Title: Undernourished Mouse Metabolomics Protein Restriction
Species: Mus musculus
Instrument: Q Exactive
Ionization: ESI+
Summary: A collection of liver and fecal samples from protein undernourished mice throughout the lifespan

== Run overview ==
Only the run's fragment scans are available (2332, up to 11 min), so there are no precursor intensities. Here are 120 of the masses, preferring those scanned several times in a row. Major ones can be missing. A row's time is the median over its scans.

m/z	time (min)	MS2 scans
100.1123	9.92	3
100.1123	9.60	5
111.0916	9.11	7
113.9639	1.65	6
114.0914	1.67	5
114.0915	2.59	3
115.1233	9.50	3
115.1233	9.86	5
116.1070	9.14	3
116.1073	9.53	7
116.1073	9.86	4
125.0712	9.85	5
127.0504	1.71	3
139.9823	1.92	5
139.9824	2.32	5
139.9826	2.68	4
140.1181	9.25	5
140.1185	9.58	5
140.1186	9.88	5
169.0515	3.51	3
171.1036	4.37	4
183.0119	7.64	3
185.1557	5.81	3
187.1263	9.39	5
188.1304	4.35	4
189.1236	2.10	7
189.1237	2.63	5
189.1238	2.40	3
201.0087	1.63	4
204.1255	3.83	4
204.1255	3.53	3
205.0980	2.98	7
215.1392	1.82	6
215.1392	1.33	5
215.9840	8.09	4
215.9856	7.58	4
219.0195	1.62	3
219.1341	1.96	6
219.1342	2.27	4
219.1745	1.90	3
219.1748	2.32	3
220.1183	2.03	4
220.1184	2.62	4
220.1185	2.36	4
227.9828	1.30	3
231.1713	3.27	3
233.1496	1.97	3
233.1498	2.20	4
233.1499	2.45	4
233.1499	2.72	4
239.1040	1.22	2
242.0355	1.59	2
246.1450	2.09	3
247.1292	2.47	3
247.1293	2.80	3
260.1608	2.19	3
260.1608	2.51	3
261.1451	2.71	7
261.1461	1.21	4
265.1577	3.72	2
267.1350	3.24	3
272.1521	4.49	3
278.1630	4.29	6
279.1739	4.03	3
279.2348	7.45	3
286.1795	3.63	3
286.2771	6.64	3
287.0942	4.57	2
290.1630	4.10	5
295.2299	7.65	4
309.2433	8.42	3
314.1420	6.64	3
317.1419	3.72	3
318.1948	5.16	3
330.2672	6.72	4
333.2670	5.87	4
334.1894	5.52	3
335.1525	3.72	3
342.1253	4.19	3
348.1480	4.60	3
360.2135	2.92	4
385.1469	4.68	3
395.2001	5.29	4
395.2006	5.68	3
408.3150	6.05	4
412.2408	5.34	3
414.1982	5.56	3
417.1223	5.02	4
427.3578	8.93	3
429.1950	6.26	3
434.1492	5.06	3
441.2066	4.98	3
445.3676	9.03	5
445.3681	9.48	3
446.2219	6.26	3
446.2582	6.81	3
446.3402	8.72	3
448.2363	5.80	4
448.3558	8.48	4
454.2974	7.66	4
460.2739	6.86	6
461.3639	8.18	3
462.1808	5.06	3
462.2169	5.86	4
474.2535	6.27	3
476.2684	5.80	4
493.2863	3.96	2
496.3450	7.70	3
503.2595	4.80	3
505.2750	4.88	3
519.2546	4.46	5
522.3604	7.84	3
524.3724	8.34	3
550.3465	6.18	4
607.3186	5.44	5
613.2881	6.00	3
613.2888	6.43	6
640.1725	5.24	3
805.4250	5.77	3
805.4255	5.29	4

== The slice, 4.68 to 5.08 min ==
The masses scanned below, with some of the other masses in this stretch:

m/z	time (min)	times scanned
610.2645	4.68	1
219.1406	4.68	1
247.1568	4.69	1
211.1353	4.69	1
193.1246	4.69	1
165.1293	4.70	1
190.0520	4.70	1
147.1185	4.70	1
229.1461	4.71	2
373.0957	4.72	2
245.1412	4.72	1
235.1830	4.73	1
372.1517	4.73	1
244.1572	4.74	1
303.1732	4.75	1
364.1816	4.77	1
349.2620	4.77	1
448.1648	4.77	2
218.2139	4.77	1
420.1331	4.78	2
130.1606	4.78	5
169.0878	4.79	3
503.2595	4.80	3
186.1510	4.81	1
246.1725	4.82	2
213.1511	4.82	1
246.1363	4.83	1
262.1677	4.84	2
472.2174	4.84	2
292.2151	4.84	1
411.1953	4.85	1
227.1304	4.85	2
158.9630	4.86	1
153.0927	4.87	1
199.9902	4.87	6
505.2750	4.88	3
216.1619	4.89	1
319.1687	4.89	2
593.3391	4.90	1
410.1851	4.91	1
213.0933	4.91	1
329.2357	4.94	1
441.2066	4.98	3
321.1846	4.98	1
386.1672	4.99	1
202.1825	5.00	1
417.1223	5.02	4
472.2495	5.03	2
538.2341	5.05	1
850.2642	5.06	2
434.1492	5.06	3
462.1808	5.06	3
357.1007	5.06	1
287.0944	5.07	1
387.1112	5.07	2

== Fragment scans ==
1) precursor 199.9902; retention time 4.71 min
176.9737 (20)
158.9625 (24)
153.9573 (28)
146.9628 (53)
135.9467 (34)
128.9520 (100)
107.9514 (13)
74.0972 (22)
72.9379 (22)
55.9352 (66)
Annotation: Reads as inorganic or metal-containing ion. (p = 0.80)

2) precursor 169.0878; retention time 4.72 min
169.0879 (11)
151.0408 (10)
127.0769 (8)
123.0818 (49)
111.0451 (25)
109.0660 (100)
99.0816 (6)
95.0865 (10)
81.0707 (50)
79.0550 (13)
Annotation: Losses from the precursor: CH2O2 to 123.0818, C2H4O2 to 109.0660. Ion formula C9H13O3+; adduct and structure open. A better scan would help confirm this. (p = 0.97)

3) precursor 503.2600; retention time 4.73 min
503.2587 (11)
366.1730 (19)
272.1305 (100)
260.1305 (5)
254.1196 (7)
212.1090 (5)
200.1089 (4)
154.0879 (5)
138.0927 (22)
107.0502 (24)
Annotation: Best ion formula, uncertain: C30H35N2O5+. (p = 0.64)

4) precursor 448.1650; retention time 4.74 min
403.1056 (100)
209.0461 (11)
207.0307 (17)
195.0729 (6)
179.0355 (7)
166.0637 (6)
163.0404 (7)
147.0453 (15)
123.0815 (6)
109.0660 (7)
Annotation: Losses from the precursor: C2H7N to 403.1056. Fragment formulas: 403.1056 C20H19O9+, 209.0461 C10H9O5+, 207.0307 C10H7O5+, 147.0453 C9H7O2+. Likely formula C22H22O9 ([M+NH4]+, ion C22H26NO9+). (p = 0.87)

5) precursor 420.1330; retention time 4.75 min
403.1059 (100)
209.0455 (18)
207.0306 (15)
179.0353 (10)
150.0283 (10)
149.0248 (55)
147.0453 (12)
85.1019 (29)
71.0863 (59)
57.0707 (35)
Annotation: Losses from the precursor: NH3 to 403.1059. Fragments with one fitting formula: 85.1019 C6H13+, 71.0863 C5H11+, 57.0707 C4H9+. Ranked ion formulas (unconfirmed): C20H22NO9+, score 0.29; C26H18N3O3+, score 0.23; C20H23ClN3O5+, score 0.14.

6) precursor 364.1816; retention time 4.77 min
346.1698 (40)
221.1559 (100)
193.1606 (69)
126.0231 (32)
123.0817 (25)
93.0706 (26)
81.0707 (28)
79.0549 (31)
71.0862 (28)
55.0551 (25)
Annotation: Losses from the precursor: H2O to 346.1698. Fragments with one fitting formula: 81.0707 C6H9+, 71.0862 C5H11+, 55.0551 C4H7+. Ranked ion formulas (unconfirmed): C16H30NO6S+, score 0.45.

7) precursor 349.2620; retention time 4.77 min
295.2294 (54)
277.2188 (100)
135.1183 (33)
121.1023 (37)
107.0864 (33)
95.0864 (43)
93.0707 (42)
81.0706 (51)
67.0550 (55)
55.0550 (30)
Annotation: Losses from the precursor: 3 H2O to 295.2294. Fragments with one fitting formula: 135.1183 C10H15+, 121.1023 C9H13+, 95.0864 C7H11+, 93.0707 C7H9+, 67.0550 C5H7+. Ranked ion formulas (unconfirmed): C18H37O6+, score 0.43.

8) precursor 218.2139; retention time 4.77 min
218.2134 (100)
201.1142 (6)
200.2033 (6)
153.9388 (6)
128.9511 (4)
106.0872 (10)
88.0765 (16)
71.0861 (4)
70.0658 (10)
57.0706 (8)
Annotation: Losses from the precursor: H2O to 200.2033. Likely formula C12H27NO2 ([M+H]+, ion C12H28NO2+). A better scan would help confirm this. (p = 0.73).
Candidates, with the chance of each: 2-[2-hydroxyethyl(octyl)amino]ethanol, CCCCCCCCN(CCO)CCO as [M+H]+: 47% | Dodecanoic acid, CCCCCCCCCCCC(=O)O as [M+NH4]+: 6% | not listed: 47%

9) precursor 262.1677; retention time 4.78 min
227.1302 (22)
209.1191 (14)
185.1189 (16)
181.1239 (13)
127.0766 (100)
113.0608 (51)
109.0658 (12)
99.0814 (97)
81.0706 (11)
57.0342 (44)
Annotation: Losses from the precursor: H2O + NH3 to 227.1302. [M+NH4]+ of C12H20O5; a weak lead is 4-Oxododecanedioic acid, O=C(O)CCCCCCCC(=O)CCC(=O)O or something close to it. A better scan would help confirm this. (p = 0.66).
Candidates for C12H20O5 [M+NH4]+, with the chance of each: 4-Oxododecanedioic acid, O=C(O)CCCCCCCC(=O)CCC(=O)O: 22% | 6-Oxododecanedioic acid, O=C(O)CCCCCC(=O)CCCCC(=O)O: 6% | not listed: 72%

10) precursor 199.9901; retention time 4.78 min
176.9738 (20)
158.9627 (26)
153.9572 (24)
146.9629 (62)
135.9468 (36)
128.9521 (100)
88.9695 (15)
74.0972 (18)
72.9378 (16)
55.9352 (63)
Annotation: Reads as inorganic or metal-containing ion. (p = 0.80)

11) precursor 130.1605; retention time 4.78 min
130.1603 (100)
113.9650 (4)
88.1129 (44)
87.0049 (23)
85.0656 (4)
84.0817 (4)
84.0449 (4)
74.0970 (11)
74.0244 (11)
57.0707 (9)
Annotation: Losses from the precursor: C3H6 to 88.1129, C4H8 to 74.0970. Ion formula C8H20N+; adduct and structure open. (p = 0.98) Likely class: Organonitrogen compounds. A better scan would help confirm this.

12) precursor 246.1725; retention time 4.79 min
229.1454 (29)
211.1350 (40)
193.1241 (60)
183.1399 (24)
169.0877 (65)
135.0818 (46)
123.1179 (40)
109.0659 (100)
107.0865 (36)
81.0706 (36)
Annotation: Losses from the precursor: NH3 to 229.1454, H2O + NH3 to 211.1350. Best ion formula, uncertain: C12H24NO4+. Another ion of the same compound would help confirm this. (p = 0.72)

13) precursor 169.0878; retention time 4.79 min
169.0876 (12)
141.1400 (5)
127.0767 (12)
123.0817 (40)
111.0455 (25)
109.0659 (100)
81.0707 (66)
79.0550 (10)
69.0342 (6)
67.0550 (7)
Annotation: Losses from the precursor: C2H2O to 127.0767, CH2O2 to 123.0817, C2H4O2 to 109.0659. Likely formula C9H12O3 ([M+H]+, ion C9H13O3+). A better scan would help confirm this. (p = 0.77).
Candidates for C9H12O3 [M+H]+, with the chance of each: 3-methyl-2-(3-oxobutyl)-2H-furan-5-one, CC(=O)CCC1OC(=O)C=C1C: 24% | 3,5-dimethyl-5-(2-oxopropyl)furan-2-one, CC(=O)CC1(C)C=C(C)C(=O)O1: 13% | CC(=O)CCC1=C(C)COC1=O (in silico): 4% | not listed: 59%

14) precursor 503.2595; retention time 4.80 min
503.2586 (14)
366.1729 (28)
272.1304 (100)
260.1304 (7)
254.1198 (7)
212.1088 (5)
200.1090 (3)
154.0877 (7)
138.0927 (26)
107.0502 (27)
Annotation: Peaks explained: 366.1729 C22H24NO4+, 272.1304 C16H18NO3+. Best ion formula, uncertain: C30H35N2O5+. (p = 0.64)

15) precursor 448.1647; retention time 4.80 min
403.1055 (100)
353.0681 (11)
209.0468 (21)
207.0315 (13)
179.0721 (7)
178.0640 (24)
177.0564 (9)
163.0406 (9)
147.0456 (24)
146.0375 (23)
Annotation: Losses from the precursor: C2H7N to 403.1055. Best ion formula, uncertain: C22H26NO9+. A better scan would help confirm this. (p = 0.85)

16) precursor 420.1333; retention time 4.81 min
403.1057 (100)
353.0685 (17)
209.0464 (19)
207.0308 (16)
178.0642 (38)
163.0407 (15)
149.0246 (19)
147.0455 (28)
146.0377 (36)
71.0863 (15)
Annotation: Losses from the precursor: NH3 to 403.1057. Fragments with one fitting formula: 71.0863 C5H11+. Ranked ion formulas (unconfirmed): C20H22NO9+, score 0.30; C26H18N3O3+, score 0.18.

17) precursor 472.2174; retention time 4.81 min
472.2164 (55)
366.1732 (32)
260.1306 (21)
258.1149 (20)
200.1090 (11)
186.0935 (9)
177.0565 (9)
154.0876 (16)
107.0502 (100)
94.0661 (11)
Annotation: Ion formula C22H34NO10+; adduct and structure open. (p = 0.96) Likely class: Organooxygen compounds. A better scan would help confirm this.

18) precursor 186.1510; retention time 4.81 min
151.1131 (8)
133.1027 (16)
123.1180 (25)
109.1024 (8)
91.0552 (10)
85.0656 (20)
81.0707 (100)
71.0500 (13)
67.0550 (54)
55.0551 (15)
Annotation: Fragments: 133.1027 C10H13+, 123.1180 C9H15+, 85.0656 C5H9O+, 81.0707 C6H9+, 67.0550 C5H7+, 55.0551 C4H7+. Likely formula C10H16O2 ([M+NH4]+, ion C10H20NO2+). (p = 0.78)

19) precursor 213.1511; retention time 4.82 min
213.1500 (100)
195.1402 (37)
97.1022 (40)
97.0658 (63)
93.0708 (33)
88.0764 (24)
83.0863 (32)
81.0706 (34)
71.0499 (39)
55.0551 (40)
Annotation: Assigned ions: 195.1402 C12H19O2+, 97.1022 C7H13+, 97.0658 C6H9O+, 81.0706 C6H9+, 71.0499 C4H7O+, 55.0551 C4H7+. Ion formula C12H21O3+; adduct and structure open. (p = 1.00)

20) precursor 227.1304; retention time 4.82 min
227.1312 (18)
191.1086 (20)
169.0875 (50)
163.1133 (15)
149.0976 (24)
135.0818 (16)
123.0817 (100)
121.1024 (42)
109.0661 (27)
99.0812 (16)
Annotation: Comes out with scan 9, and the two masses fit one molecule, C12H20O5, as [M+NH4]+ there and [M+H-H2O]+ here. That would make the ion C12H19O4+.

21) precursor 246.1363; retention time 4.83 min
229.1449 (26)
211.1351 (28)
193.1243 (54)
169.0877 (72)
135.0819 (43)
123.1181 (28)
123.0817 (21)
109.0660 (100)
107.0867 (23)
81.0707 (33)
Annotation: Likely formula C11H16O5 ([M+NH4]+, ion C11H20NO5+). A better scan would help confirm this. (p = 0.75)

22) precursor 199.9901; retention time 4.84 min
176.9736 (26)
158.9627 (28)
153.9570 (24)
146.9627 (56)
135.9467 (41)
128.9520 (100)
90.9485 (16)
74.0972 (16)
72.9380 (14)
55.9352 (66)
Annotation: Reads as inorganic or metal-containing ion. (p = 0.80)

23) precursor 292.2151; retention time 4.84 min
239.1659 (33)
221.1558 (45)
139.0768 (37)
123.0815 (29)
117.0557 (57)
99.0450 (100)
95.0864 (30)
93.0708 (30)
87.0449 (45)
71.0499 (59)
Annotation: Likely formula C14H26O5 ([M+NH4]+, ion C14H30NO5+). A better scan would help confirm this. (p = 0.78).
Candidates for C14H26O5 [M+NH4]+, with the chance of each: CCCCCC(O)C1CC(O)C(CCCC(=O)O)O1: 12% | not listed: 88%

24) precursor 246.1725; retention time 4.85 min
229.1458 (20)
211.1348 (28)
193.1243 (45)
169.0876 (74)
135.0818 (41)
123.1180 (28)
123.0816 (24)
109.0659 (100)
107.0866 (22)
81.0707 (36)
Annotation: Losses from the precursor: NH3 to 229.1458, H2O + NH3 to 211.1348. Best ion formula, uncertain: C12H24NO4+. Another ion of the same compound would help confirm this. (p = 0.59)

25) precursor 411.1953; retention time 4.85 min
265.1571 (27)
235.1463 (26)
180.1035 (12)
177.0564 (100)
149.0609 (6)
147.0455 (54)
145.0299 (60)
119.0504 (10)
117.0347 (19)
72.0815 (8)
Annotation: Likely formula C23H26N2O5 ([M+H]+, ion C23H27N2O5+). A better scan would help confirm this. (p = 0.73).
Candidates for C23H26N2O5 [M+H]+, with the chance of each: COc1cc(C=CC(=O)NCCCCNC(=O)C=Cc2ccc(O)cc2)ccc1O: 11% | Coumaroyl feruloylputrescine, COc1cc(C=CC(=O)N(CCCCN)C(=O)C=Cc2ccc(O)cc2)ccc1O: 5% | not listed: 84%

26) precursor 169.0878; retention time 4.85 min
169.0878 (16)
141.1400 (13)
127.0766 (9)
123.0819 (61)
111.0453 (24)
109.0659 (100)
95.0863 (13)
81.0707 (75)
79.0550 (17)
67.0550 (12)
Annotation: Losses from the precursor: CH2O2 to 123.0819, C2H4O2 to 109.0659, C2H2O3 to 95.0863. Likely formula C9H12O3 ([M+H]+, ion C9H13O3+). A better scan would help confirm this. (p = 0.75).
Candidates for C9H12O3 [M+H]+, with the chance of each: 3-methyl-2-(3-oxobutyl)-2H-furan-5-one, CC(=O)CCC1OC(=O)C=C1C: 22% | 3,5-dimethyl-5-(2-oxopropyl)furan-2-one, CC(=O)CC1(C)C=C(C)C(=O)O1: 12% | CC(=O)CCC1=C(C)COC1=O (in silico): 4% | not listed: 62%

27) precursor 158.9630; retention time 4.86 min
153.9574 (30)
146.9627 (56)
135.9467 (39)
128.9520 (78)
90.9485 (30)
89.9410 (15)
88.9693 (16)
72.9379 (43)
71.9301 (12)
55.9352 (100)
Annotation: Reads as salt cluster ion. (p = 0.80)

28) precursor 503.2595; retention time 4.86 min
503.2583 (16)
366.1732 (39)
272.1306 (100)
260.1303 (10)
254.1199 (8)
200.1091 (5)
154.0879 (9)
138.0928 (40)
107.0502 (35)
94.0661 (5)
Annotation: Fragment formulas: 366.1732 C22H24NO4+, 272.1306 C16H18NO3+, 260.1303 C15H18NO3+, 154.0879 C8H12NO2+, 138.0928 C8H12NO+, 107.0502 C7H7O+. Best ion formula, uncertain: C30H35N2O5+. (p = 0.64)

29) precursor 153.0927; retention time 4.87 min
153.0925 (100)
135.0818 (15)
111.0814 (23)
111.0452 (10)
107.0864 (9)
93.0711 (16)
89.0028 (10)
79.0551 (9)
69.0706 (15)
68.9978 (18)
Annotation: Assigned product ions: 111.0814 C7H11O+, 68.9978 C3HO2+. Ion formula C9H13O2+; adduct and structure open. (p = 1.00)

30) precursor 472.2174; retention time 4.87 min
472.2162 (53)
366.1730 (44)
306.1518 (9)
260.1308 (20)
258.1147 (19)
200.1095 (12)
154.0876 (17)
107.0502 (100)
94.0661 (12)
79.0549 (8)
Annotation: Ion formula C22H34NO10+; adduct and structure open. A better scan would help confirm this. (p = 0.92)

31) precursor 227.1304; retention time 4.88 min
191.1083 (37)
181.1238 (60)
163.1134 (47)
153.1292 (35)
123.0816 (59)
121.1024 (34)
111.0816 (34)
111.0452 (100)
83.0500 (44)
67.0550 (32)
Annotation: Elutes with scan 9, and the two masses fit one molecule, C12H20O5, as [M+NH4]+ there and [M+H-H2O]+ here. The ion is then C12H19O4+.

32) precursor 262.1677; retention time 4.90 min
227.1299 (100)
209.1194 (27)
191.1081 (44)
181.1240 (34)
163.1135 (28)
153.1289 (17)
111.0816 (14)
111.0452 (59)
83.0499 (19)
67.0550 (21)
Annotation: Losses from the precursor: H2O + NH3 to 227.1299. Likely formula C12H20O5 ([M+NH4]+, ion C12H24NO5+). A better scan would help confirm this. (p = 0.85)

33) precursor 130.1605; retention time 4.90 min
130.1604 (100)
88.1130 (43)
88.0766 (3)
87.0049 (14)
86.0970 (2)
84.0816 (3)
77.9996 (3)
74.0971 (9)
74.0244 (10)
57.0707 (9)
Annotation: Losses from the precursor: C3H6 to 88.1130, C4H8 to 74.0971. Ion formula C8H20N+; adduct and structure open. A better scan would help confirm this. (p = 0.98)

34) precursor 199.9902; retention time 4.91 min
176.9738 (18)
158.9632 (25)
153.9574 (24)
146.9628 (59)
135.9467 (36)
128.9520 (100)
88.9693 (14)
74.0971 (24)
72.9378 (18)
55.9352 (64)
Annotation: Reads as inorganic or metal-containing ion. (p = 0.80)

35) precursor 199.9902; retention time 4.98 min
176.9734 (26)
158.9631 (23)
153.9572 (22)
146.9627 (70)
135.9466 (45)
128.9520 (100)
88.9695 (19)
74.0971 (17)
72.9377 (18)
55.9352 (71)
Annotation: Reads as inorganic or metal-containing ion. (p = 0.80)

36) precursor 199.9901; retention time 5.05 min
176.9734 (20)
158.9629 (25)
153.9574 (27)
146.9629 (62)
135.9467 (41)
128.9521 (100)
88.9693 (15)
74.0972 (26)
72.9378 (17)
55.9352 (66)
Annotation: Reads as inorganic or metal-containing ion. (p = 0.80)

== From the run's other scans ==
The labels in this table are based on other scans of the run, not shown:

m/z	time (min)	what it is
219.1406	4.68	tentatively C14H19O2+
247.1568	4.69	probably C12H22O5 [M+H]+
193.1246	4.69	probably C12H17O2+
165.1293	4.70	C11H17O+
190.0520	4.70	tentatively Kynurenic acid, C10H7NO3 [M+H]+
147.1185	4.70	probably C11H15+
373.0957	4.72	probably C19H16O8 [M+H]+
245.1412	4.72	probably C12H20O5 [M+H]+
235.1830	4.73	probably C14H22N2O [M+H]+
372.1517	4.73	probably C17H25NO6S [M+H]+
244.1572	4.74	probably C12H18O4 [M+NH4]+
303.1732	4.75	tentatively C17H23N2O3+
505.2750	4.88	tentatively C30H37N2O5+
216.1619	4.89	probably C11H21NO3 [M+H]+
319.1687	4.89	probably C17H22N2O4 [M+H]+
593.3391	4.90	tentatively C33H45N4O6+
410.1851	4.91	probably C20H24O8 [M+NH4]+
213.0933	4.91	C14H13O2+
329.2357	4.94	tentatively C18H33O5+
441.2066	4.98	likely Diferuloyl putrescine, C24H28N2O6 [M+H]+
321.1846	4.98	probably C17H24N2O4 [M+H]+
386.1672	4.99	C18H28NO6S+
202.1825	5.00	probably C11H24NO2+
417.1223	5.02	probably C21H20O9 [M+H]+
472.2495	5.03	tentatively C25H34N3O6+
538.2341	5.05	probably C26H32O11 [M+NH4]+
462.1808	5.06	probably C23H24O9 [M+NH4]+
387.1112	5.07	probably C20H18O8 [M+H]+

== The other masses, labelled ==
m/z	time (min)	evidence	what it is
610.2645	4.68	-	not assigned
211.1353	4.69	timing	probably [M+H-2H2O]+ of the molecule that gives 247.1568 (C12H22O5)
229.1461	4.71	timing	probably [M+H-H2O]+ of the molecule that gives 247.1568 (C12H22O5)
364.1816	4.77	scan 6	not assigned
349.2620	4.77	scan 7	not assigned
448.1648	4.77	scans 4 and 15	probably C22H22O9 [M+NH4]+
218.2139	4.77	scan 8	probably C12H27NO2 [M+H]+
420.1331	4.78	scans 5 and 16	not assigned
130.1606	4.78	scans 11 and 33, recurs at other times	probably C8H20N+ (perhaps background, or a peak's tail)
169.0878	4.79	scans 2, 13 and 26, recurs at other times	probably C9H12O3 [M+H]+ (perhaps background, or a peak's tail)
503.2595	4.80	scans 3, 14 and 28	tentatively C30H35N2O5+
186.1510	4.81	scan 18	probably C10H16O2 [M+NH4]+
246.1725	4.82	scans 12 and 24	tentatively C12H24NO4+
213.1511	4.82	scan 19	C12H21O3+
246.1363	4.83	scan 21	probably C11H16O5 [M+NH4]+
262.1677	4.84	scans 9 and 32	tentatively 4-Oxododecanedioic acid or an isomer, C12H20O5 [M+NH4]+
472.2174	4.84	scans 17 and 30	probably C22H34NO10+
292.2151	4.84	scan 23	probably C14H26O5 [M+NH4]+
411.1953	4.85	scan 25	probably C23H26N2O5 [M+H]+
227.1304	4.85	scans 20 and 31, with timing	probably [M+H-H2O]+ of the molecule that gives 262.1677 (tentatively 4-Oxododecanedioic acid or an isomer)
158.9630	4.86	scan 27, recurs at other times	probably a salt cluster ion (perhaps background, or a peak's tail)
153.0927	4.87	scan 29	C9H13O2+
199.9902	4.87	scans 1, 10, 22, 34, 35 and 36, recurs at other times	probably an inorganic or metal-containing ion (perhaps background, or a peak's tail)
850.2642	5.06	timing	probably [2M+NH4]+ of the molecule that gives 417.1223 (C21H20O9)
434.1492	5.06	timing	probably [M+NH4]+ of the molecule that gives 417.1223 (C21H20O9)
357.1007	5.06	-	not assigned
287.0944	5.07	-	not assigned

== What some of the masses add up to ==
- At 4.69 min, 3 masses probably come from one molecule, C12H22O5: 247.1568 [M+H]+, 229.1461 [M+H-H2O]+ and 211.1353 [M+H-2H2O]+.
- At 4.84 min, 2 masses probably come from one molecule, tentatively 4-Oxododecanedioic acid or an isomer (C12H20O5): 262.1677 [M+NH4]+ and 227.1304 [M+H-H2O]+.
- At 5.02 min, 3 masses probably come from one molecule, C21H20O9: 417.1223 [M+H]+, 434.1492 [M+NH4]+ and 850.2642 [2M+NH4]+.